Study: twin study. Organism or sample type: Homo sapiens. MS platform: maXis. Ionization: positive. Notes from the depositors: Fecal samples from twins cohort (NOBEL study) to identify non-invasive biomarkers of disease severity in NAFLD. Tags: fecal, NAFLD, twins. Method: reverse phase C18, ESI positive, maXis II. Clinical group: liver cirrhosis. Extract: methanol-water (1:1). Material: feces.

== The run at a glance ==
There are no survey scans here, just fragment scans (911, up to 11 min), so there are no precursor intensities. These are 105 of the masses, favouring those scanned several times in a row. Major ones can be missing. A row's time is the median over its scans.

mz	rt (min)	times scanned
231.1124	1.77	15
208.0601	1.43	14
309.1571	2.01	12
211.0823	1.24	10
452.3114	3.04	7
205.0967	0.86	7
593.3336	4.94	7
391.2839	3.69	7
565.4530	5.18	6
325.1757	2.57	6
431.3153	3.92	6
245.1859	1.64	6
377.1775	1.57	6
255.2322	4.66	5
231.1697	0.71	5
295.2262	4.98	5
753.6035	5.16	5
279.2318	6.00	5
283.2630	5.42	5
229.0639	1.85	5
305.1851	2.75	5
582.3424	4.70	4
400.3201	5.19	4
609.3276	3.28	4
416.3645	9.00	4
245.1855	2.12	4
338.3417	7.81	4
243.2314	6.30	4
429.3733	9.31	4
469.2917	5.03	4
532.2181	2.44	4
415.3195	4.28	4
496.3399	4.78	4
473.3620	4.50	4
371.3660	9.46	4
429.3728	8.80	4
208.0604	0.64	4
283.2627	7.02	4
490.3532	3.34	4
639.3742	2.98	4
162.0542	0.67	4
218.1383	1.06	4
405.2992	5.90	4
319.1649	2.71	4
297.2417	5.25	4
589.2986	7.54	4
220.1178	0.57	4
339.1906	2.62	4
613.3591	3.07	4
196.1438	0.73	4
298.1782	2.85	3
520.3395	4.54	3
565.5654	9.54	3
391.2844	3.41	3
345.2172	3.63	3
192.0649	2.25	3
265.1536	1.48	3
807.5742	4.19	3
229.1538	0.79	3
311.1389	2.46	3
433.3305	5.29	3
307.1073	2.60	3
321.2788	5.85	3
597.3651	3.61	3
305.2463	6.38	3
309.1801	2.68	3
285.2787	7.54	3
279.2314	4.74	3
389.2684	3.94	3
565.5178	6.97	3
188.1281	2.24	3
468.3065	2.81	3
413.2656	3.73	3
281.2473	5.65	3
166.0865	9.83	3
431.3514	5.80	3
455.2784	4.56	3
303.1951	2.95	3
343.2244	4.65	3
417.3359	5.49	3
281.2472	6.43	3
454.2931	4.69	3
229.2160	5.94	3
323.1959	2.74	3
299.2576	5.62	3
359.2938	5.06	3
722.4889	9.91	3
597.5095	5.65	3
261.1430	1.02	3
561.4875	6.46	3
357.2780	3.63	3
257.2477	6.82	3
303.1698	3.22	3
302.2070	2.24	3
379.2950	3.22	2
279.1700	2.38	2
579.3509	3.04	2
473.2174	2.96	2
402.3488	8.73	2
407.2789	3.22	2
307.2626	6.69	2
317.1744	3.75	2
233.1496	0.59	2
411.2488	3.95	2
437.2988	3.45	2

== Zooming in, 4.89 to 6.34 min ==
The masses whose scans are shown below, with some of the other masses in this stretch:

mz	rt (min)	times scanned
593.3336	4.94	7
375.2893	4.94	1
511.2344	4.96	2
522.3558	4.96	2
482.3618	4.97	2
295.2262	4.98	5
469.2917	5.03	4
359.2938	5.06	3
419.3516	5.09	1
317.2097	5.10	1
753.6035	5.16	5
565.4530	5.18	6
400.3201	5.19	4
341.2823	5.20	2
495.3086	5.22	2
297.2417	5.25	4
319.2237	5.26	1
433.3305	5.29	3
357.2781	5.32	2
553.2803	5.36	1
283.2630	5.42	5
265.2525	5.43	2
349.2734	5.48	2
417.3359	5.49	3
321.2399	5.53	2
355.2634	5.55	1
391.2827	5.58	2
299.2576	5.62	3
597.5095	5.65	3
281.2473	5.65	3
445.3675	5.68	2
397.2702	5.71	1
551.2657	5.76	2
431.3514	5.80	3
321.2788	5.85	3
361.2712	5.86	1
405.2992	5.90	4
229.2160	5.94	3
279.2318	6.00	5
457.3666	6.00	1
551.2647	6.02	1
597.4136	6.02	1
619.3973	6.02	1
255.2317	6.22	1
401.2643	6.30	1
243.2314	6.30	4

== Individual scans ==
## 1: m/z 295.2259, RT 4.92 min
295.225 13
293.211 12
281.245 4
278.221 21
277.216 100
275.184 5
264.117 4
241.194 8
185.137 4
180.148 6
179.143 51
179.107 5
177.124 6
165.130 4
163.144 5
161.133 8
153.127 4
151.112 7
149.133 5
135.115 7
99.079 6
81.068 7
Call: C18H31O3+; most likely C18H30O3 as [M+H]+. No structure assigned.
Fragment ions:
m/z 99.079 C6H11O+
m/z 151.112 C10H15O+
m/z 179.143 C12H19O+
m/z 241.194 C18H25+
m/z 277.216 C18H29O2+
m/z 295.225 precursor

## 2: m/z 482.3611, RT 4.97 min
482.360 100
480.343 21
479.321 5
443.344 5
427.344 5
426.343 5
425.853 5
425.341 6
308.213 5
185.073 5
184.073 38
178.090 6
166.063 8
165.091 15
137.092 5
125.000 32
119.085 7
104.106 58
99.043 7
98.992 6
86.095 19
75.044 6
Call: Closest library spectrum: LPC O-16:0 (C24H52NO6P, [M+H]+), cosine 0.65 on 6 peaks; too weak to name it. Low-mass fragments fit 165.091 C10H13O2+, 119.085 C9H11+, 104.106 C5H14NO+. Possible markers: 104.106 (choline).

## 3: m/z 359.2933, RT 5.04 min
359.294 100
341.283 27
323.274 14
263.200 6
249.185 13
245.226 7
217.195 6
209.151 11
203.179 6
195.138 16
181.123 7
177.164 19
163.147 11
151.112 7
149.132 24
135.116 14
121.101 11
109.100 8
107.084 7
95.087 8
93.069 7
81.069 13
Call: Composition C24H39O2+; not identified further. Class: Steroids and steroid derivatives.
Fragment ions:
m/z 81.069 C6H9+
m/z 93.069 C7H9+
m/z 107.084 C8H11+
m/z 109.100 C8H13+
m/z 121.101 C9H13+
m/z 135.116 C10H15+
m/z 149.132 C11H17+
m/z 151.112 C10H15O+
m/z 163.147 C12H19+
m/z 177.164 C13H21+
m/z 195.138 C12H19O2+
m/z 203.179 C15H23+
m/z 217.195 C16H25+
m/z 245.226 C18H29+
m/z 263.200 C17H27O2+
m/z 341.283 C24H37O+
m/z 359.294 precursor

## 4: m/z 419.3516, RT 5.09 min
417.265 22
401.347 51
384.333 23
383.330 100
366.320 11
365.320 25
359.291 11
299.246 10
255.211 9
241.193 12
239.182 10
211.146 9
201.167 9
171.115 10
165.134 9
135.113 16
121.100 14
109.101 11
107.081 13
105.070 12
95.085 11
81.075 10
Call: Composition C27H47O3+; not identified further.
Fragment ions:
m/z 95.085 C7H11+
m/z 105.070 C8H9+
m/z 109.101 C8H13+
m/z 121.100 C9H13+
m/z 359.291 C24H39O2+
m/z 365.320 C27H41+
m/z 383.330 C27H43O+

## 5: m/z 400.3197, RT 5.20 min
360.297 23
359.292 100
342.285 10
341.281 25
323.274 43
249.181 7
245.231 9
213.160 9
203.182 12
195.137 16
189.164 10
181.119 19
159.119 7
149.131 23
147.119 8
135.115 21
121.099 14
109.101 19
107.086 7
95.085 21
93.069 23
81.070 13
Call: Composition C26H42NO2+; not identified further. Class: Steroids and steroid derivatives.
Fragment ions:
m/z 81.070 C6H9+
m/z 93.069 C7H9+
m/z 95.085 C7H11+
m/z 109.101 C8H13+
m/z 149.131 C11H17+
m/z 189.164 C14H21+
m/z 195.137 C12H19O2+
m/z 341.281 C24H37O+
m/z 359.292 C24H39O2+

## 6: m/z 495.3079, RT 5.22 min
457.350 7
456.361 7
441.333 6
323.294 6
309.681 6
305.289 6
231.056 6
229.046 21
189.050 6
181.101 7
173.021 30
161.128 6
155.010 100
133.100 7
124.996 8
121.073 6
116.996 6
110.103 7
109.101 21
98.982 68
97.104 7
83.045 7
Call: Composition C24H48O8P+; not identified further. Class: Glycerophospholipids.
Fragment ions:
m/z 109.101 C8H13+
m/z 133.100 C10H13+
m/z 155.010 C3H8O5P+
m/z 173.021 C3H10O6P+
m/z 181.101 C14H13+
m/z 229.046 C6H14O7P+
m/z 323.294 C21H39O2+

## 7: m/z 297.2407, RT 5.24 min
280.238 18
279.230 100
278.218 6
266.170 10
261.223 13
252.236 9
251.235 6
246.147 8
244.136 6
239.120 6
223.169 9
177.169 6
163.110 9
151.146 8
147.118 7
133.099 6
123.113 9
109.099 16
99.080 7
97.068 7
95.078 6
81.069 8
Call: Composition C18H33O3+; not identified further.
Fragment ions:
m/z 81.069 C6H9+
m/z 99.080 C6H11O+
m/z 163.110 C11H15O+
m/z 223.169 C14H23O2+
m/z 251.235 C17H31O+
m/z 279.230 C18H31O2+

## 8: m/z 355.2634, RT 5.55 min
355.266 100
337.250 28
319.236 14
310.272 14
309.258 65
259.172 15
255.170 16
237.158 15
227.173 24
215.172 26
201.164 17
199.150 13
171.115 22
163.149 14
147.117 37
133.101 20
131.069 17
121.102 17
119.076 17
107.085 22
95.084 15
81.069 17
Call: Neutral losses: CH2O2 to 309.258. Low-mass fragments fit 147.117 C11H15+, 133.101 C10H13+, 107.085 C8H11+.

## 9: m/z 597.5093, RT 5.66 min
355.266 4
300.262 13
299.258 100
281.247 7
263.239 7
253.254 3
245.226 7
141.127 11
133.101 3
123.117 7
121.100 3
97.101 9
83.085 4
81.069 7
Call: Composition C36H69O6+; not identified further. Class: Fatty Acyls.
Fragment ions:
m/z 81.069 C6H9+
m/z 83.085 C6H11+
m/z 97.101 C7H13+
m/z 123.117 C9H15+
m/z 141.127 C9H17O+
m/z 245.226 C18H29+
m/z 281.247 C18H33O2+
m/z 299.258 C18H35O3+

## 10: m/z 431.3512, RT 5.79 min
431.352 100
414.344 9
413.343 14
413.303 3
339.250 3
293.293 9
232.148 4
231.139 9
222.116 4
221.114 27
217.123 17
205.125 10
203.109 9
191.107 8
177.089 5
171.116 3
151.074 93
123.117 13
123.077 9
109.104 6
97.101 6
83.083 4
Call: Composition C28H47O3+; not identified further. A better scan would help confirm this.
Fragment ions:
m/z 97.101 C7H13+
m/z 123.117 C9H15+
m/z 151.074 C9H11O2+
m/z 431.352 precursor

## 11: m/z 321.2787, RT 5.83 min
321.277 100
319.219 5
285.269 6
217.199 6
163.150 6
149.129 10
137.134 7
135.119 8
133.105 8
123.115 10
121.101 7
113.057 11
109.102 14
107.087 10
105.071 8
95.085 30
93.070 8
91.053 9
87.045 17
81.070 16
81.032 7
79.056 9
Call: Composition C21H37O2+; not identified further. A better scan would help confirm this.

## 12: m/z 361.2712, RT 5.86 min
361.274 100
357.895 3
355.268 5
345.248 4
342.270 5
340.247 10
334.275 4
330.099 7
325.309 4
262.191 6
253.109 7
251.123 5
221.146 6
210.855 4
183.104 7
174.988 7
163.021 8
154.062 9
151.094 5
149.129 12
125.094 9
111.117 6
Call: Best ion formula, uncertain: C23H37O3+. A better scan would help confirm this.

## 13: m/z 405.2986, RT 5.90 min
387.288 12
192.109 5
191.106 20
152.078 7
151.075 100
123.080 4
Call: Composition C25H41O4+; not identified further. Class: Prenol lipids.
Fragment ions:
m/z 151.075 C9H11O2+
m/z 191.106 C12H15O2+
m/z 387.288 C25H39O3+

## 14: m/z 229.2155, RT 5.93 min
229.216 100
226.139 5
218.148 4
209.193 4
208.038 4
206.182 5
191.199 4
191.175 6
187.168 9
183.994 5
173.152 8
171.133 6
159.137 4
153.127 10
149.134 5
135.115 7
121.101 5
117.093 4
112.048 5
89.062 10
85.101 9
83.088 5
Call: Composition C14H29O2+; not identified further.

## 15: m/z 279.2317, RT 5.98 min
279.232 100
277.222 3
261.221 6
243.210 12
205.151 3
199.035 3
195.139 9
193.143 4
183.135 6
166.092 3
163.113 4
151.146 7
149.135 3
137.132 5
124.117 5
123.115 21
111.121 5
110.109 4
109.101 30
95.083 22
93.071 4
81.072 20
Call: Composition C18H31O2+; not identified further.

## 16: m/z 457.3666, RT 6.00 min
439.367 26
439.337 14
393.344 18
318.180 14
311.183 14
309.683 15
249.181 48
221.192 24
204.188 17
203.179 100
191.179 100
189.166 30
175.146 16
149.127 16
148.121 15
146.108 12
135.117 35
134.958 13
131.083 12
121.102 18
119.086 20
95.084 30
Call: Composition C30H49O3+; not identified further.

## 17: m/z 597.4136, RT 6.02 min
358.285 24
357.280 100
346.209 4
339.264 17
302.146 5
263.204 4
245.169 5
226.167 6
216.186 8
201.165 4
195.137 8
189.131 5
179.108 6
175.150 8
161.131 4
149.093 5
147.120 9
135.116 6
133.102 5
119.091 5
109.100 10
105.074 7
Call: Low-mass fragments fit 135.116 C10H15+, 109.100 C8H13+.

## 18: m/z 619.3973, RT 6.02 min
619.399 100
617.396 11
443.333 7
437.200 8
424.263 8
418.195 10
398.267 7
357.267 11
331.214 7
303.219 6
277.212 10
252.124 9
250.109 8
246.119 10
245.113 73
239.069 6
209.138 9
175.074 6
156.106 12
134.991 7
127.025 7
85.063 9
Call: Best ion formula, uncertain: C39H55O6+. A better scan would help confirm this. Much of the strong signal is not assigned to this ion.

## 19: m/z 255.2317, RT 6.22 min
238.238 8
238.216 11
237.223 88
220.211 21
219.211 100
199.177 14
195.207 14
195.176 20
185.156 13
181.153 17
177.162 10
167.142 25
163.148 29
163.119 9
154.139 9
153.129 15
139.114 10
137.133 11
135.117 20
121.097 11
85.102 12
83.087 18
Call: Composition C16H31O2+; not identified further.

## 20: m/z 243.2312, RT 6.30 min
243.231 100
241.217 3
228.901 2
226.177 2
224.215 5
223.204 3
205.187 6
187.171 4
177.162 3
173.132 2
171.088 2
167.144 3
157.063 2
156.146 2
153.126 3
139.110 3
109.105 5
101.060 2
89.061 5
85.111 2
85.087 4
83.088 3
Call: Best ion formula, uncertain: C15H31O2+.

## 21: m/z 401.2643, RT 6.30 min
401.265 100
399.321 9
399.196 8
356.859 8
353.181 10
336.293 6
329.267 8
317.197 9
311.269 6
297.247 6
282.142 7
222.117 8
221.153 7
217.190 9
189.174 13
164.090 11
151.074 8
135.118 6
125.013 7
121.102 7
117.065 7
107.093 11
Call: Best ion formula, uncertain: C23H38NaO4+. A better scan would help confirm this.

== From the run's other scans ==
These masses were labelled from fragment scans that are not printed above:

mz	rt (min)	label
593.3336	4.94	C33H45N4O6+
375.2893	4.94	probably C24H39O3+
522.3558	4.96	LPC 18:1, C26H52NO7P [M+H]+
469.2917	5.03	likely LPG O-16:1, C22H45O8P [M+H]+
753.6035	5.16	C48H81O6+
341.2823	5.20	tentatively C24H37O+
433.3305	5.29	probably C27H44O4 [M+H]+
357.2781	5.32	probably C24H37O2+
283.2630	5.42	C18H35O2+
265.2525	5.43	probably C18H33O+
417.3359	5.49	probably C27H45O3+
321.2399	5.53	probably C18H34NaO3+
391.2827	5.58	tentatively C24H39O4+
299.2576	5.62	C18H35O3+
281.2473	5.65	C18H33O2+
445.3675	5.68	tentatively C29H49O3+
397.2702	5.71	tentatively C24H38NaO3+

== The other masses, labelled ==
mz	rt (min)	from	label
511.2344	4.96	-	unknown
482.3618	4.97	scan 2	unknown
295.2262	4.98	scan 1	probably C18H30O3 [M+H]+
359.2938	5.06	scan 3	C24H39O2+
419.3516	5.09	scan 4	C27H47O3+
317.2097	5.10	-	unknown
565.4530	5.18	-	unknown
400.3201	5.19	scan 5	C26H42NO2+
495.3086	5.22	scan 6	C24H48O8P+
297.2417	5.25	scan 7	C18H33O3+
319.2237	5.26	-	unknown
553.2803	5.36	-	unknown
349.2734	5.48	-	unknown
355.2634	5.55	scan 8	unknown
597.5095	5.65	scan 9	C36H69O6+
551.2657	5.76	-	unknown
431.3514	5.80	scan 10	probably C28H47O3+
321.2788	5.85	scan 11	probably C21H37O2+
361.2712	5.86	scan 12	tentatively C23H37O3+
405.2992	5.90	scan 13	C25H41O4+
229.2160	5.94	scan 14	probably C14H29O2+
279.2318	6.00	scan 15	probably C18H31O2+
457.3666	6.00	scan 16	probably C30H49O3+
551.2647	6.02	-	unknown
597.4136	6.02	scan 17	unknown
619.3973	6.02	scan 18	tentatively C39H55O6+ (the spectrum may be mixed)
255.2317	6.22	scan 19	probably C16H31O2+
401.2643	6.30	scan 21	tentatively C23H38NaO4+
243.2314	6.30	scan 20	tentatively C15H31O2+